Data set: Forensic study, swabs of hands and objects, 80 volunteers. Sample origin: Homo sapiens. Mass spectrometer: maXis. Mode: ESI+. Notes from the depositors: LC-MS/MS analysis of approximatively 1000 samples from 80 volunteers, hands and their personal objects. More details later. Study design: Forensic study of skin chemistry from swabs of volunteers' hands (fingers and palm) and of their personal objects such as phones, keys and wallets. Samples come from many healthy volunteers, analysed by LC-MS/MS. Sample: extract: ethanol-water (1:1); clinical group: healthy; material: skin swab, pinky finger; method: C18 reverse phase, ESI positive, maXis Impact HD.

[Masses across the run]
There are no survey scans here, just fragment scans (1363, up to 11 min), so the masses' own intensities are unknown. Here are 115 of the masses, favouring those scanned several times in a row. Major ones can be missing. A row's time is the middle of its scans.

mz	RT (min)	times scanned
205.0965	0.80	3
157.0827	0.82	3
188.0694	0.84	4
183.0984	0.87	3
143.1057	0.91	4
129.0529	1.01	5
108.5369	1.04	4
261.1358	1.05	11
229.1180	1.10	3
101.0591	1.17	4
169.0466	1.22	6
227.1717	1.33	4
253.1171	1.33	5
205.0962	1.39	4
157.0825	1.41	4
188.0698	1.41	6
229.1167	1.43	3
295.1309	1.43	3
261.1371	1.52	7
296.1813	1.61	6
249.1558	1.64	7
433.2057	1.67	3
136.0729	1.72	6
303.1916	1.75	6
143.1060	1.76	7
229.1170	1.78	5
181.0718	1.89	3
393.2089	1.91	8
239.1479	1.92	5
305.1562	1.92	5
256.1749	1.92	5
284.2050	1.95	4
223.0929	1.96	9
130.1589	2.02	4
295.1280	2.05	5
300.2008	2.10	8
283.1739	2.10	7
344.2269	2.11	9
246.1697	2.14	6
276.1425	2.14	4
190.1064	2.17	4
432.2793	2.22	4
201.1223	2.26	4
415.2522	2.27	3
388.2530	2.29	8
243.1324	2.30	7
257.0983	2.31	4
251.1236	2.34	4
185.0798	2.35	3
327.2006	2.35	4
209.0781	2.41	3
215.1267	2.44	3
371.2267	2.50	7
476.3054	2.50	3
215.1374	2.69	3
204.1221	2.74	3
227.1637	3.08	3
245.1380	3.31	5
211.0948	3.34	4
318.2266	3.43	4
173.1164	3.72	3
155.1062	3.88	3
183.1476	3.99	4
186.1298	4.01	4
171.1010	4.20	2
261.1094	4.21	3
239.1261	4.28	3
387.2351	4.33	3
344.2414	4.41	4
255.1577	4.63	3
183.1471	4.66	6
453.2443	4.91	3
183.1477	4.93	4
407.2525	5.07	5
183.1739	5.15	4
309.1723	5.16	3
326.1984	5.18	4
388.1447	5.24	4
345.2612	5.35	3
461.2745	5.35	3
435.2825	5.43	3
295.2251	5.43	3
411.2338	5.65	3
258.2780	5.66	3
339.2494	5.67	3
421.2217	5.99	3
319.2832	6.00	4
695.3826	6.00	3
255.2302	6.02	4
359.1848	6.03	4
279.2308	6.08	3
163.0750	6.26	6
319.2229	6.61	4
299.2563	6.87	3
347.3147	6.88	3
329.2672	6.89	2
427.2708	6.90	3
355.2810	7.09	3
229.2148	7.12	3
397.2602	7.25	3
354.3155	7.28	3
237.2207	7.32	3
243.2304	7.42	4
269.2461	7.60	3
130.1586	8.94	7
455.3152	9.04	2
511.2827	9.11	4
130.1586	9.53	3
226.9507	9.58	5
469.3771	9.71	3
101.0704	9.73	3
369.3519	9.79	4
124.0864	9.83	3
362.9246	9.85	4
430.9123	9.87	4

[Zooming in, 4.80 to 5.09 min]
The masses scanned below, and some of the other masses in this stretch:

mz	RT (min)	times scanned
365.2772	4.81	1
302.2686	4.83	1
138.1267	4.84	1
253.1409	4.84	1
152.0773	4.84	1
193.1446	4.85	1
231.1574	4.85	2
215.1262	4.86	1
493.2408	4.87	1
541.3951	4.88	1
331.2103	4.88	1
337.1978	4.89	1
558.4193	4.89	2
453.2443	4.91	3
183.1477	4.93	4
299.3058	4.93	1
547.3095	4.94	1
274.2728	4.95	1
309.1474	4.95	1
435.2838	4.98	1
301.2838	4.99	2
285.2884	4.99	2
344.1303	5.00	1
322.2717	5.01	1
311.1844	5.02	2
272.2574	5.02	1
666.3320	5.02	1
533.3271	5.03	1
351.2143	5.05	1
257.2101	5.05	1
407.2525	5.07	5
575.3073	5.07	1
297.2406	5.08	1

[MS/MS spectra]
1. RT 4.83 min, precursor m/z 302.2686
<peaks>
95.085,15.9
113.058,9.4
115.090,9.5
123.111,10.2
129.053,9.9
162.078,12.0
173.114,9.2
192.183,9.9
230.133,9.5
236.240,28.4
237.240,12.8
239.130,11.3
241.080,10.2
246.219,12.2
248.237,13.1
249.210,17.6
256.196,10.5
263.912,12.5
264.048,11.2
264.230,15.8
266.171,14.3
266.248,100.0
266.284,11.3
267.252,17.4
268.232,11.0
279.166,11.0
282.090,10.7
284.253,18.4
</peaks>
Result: Ion formula probably C17H36NO3+.

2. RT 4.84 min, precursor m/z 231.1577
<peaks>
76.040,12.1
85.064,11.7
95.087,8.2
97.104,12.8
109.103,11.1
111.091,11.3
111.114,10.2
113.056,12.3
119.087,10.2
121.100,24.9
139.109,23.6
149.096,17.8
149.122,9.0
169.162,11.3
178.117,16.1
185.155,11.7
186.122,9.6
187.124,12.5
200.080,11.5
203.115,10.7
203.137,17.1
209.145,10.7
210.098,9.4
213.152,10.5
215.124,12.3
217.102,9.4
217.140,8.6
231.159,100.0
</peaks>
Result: Ion formula probably C12H23O4+.

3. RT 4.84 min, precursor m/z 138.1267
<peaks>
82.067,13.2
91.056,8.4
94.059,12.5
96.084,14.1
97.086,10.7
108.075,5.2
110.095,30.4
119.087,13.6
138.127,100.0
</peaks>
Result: Likely formula C9H15N ([M+H]+, ion C9H16N+).

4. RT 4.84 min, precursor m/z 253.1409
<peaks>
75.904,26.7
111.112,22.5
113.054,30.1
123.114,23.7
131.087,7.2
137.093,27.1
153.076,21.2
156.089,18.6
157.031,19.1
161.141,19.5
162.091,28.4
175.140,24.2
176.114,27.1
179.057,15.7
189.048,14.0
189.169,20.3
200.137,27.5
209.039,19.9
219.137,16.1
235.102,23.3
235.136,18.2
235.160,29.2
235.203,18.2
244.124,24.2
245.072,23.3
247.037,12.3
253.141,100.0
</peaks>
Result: Ion formula probably C12H22NaO4+. This ion alone may not settle the call. Some main peaks are unassigned, so the spectrum may be mixed.

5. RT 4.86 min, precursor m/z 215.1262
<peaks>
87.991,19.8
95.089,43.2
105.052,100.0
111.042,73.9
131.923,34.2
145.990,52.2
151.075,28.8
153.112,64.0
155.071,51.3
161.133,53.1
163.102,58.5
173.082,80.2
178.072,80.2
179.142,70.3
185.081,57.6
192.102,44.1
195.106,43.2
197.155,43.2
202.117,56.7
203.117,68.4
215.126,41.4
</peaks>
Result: Ion formula probably C11H19O4+. Possibly formed in the source. Some main peaks are unassigned, so the spectrum may be mixed.

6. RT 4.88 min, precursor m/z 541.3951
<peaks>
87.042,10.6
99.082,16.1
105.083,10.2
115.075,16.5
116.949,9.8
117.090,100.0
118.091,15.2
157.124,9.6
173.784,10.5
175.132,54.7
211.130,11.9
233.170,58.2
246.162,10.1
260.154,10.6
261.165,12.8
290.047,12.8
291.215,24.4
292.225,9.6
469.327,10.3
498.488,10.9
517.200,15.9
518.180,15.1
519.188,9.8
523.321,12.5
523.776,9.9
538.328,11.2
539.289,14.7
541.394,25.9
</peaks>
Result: [M+H]+ of C27H56O10, probably PPG (9), CC(O)COC(C)COC(C)COC(C)COC(C)COC(C)COC(C)COC(C)COC(C)CO.

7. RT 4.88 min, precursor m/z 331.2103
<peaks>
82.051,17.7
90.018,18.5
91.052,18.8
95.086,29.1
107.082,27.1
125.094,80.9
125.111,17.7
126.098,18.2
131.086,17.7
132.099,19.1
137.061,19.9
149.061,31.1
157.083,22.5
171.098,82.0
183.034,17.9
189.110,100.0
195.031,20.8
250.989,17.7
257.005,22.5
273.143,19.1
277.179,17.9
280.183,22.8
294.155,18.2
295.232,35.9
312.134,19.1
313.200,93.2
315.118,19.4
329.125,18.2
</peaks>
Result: Ion formula probably C17H31O6+. Some main peaks are unassigned, so the spectrum may be mixed.

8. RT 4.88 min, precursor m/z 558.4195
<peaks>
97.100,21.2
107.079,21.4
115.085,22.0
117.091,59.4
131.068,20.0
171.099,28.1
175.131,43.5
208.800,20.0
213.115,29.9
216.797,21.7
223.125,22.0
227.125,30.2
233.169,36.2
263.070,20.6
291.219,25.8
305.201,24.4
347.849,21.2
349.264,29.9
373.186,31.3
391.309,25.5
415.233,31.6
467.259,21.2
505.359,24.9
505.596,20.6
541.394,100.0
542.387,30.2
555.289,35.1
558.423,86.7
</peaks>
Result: Elutes with scan 6, and the two masses fit one molecule, C27H56O10, as [M+H]+ there and [M+NH4]+ here. The ion is then C27H60NO10+.

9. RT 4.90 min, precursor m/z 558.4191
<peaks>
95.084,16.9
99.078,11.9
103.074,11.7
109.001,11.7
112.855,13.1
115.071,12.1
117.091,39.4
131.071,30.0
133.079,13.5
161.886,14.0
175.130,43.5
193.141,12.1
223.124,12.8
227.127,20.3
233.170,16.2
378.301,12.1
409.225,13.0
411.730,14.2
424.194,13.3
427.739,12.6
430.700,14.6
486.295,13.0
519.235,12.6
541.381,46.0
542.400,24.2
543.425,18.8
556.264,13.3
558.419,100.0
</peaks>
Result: Elutes with scan 6, and together they fit one molecule, C27H56O10, as [M+H]+ there and [M+NH4]+ here. So this ion is probably C27H60NO10+.

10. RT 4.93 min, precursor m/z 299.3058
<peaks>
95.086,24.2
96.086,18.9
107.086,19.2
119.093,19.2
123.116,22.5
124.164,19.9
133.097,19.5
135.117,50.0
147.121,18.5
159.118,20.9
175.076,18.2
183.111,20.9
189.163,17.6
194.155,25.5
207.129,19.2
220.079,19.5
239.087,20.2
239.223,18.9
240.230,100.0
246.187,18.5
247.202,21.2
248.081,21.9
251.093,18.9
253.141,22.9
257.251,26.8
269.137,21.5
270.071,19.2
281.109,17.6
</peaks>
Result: Low-mass fragments fit 95.086 C7H11+. Tentative formulas, best first: C18H39N2O+ 0.09.

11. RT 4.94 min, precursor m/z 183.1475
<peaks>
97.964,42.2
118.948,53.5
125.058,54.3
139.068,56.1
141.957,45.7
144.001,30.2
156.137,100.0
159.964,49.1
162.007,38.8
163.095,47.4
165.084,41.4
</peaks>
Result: Ion formula probably C10H19N2O+. The call may need more than this one scan. Some main peaks are unassigned, so the spectrum may be mixed.

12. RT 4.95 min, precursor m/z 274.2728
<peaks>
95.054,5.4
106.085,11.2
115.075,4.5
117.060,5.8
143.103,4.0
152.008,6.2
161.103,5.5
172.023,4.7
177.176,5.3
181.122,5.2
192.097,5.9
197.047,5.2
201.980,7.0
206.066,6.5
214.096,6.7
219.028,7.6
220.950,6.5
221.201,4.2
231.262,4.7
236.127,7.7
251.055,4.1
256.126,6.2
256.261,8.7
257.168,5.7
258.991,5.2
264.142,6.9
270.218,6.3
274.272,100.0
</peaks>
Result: Ion formula C16H36NO2+; adduct and structure open.

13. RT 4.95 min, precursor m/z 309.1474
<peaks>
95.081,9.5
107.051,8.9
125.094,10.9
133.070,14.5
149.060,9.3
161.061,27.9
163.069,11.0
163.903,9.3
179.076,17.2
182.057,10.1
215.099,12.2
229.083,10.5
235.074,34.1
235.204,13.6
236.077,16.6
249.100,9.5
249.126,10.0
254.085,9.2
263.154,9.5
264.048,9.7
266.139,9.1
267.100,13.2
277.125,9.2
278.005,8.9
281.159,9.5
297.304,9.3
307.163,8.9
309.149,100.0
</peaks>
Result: Ion formula probably C20H21O3+.

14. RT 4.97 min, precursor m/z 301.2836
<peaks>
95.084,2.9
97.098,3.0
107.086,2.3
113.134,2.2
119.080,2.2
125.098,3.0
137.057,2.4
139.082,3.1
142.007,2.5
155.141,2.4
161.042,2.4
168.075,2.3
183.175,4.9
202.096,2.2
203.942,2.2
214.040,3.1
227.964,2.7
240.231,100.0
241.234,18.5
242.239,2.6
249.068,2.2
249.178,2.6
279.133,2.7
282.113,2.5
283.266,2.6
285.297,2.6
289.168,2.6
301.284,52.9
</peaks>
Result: Tentatively lauramidopropyl dimethylamine oxide, CCCCCCCCCCCC(=O)NCCC[N+](C)(C)[O-] or a related isomer (C17H36N2O2, [M+H]+). A better scan would help confirm this.
Assigned peaks: 301.284 C17H37N2O2+ precursor; 240.231 C15H30NO+; 183.175 C12H23O+

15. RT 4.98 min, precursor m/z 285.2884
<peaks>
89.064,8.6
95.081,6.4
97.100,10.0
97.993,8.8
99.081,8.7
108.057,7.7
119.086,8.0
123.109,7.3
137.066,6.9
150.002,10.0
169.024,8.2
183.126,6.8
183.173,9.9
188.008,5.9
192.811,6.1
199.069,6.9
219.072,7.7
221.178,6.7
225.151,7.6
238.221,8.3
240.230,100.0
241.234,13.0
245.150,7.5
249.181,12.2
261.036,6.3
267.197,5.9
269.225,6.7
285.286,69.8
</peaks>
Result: Neutral losses: C2H7N to 240.230. Low-mass fragments fit 99.081 C6H11O+, 97.100 C7H13+. Tentative formulas, best first: C17H37N2O+ 0.15.

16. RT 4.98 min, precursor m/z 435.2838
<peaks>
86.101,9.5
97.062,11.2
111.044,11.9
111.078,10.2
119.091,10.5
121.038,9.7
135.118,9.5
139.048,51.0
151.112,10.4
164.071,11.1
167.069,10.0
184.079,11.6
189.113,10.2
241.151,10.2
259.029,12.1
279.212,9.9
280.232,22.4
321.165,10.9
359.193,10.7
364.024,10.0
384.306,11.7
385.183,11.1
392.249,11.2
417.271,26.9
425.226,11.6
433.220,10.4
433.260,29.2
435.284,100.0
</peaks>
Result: Ion formula probably C24H39N2O5+. A better scan would help confirm this.

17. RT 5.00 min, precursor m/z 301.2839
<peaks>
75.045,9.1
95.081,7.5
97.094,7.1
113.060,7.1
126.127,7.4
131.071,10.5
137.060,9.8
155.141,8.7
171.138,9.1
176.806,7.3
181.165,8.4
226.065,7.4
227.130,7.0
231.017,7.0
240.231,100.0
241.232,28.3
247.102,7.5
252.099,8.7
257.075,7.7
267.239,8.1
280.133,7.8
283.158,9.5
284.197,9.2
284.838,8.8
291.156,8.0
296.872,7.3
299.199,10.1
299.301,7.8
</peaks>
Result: Ion formula probably C17H37N2O2+.
Assigned peaks: 240.231 C15H30NO+; 171.138 C10H19O2+; 126.127 C8H16N+; 113.060 C6H9O2+
Possible structures for C17H36N2O2 [M+H]+ (probability): lauramidopropyl dimethylamine oxide, CCCCCCCCCCCC(=O)NCCC[N+](C)(C)[O-] (0.38); N-[3-(2-hydroxyethylamino)propyl]dodecanamide, CCCCCCCCCCCC(=O)NCCCNCCO (0.03); none of these (0.59)

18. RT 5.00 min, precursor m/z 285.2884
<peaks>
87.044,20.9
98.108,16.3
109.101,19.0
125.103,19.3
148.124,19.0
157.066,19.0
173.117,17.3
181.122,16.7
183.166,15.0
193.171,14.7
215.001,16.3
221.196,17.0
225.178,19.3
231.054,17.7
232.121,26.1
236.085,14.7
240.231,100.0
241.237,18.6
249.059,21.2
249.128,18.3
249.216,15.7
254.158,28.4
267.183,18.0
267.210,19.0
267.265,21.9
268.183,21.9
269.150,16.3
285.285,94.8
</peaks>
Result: Neutral losses: C2H7N to 240.231.

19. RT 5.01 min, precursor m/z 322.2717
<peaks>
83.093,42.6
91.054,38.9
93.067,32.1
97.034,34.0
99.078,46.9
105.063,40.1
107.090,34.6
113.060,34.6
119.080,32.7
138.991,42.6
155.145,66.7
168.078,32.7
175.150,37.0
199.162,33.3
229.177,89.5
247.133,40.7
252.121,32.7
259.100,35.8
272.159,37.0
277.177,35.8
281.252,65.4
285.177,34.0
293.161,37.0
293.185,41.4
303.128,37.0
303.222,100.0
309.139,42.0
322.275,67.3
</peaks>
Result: Ion formula probably C20H36NO2+. A better scan would help confirm this. Some main peaks are unassigned, so the spectrum may be mixed.

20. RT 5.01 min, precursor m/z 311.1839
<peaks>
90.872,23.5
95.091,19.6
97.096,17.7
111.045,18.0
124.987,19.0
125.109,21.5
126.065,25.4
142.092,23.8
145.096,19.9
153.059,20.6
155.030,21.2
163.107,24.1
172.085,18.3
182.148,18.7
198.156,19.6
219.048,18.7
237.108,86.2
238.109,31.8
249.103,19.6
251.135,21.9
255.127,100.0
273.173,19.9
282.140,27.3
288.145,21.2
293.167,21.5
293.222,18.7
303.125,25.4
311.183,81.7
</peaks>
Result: Low-mass fragments fit 145.096 C6H13N2O2+, 111.045 C6H7O2+.

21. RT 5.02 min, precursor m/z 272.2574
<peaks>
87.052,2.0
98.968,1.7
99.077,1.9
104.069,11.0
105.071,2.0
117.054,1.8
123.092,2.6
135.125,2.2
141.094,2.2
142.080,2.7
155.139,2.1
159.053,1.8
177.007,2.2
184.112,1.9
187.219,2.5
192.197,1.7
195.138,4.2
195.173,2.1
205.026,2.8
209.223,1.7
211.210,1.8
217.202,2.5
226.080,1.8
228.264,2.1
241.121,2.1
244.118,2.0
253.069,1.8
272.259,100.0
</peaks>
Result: Ion formula C16H34NO2+; adduct and structure open.

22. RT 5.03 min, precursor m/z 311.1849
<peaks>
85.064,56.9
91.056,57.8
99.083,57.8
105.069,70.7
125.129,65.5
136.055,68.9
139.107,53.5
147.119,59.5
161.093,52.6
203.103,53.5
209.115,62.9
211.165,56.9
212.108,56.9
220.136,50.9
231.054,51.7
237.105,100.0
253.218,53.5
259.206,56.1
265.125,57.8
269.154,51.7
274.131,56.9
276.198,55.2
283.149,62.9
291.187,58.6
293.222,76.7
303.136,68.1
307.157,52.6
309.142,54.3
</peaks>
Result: Ion formula probably C17H27O5+. The call may need more than this one scan. Some main peaks are unassigned, so the spectrum may be mixed.

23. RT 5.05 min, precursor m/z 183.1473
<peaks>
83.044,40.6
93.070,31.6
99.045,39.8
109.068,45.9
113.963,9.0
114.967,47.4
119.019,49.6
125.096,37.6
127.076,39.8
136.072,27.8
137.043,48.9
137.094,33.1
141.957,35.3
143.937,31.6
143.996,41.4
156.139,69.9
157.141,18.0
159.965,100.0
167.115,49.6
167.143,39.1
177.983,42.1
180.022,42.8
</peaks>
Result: Not annotated.

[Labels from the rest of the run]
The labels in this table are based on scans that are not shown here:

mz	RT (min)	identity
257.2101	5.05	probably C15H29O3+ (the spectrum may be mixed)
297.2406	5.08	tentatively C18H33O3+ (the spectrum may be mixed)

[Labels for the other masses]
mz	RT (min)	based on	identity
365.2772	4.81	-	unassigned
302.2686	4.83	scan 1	tentatively C17H36NO3+
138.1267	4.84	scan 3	probably C9H15N [M+H]+
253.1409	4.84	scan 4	tentatively C12H22NaO4+ (the spectrum may be mixed)
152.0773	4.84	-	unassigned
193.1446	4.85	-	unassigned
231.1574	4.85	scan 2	tentatively C12H23O4+
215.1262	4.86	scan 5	tentatively C11H19O4+ (the spectrum may be mixed)
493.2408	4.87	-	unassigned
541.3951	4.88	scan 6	likely PPG (9), C27H56O10 [M+H]+, usually a lab contaminant
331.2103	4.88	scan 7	tentatively C17H31O6+ (the spectrum may be mixed)
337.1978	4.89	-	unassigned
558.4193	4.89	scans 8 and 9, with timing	probably [M+NH4]+ of the molecule that gives 541.3951 (likely PPG (9)), usually a lab contaminant
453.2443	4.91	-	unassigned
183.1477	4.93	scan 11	tentatively C10H19N2O+ (the spectrum may be mixed)
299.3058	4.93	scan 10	unassigned
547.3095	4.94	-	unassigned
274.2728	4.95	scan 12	probably C16H36NO2+
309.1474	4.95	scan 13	tentatively C20H21O3+
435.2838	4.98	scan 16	tentatively C24H39N2O5+
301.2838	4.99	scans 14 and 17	tentatively lauramidopropyl dimethylamine oxide or an isomer, C17H36N2O2 [M+H]+, usually a lab contaminant
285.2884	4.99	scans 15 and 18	unassigned
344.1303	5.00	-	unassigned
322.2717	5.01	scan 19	tentatively C20H36NO2+ (the spectrum may be mixed)
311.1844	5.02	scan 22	tentatively C17H27O5+ (the spectrum may be mixed)
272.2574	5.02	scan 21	probably C16H34NO2+
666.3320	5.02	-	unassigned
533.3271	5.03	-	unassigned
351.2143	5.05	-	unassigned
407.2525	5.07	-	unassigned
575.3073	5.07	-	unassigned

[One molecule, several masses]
- At 4.88 min, 2 masses probably come from one molecule, likely PPG (9) (C27H56O10), usually a lab contaminant: 541.3951 [M+H]+ and 558.4193 [M+NH4]+.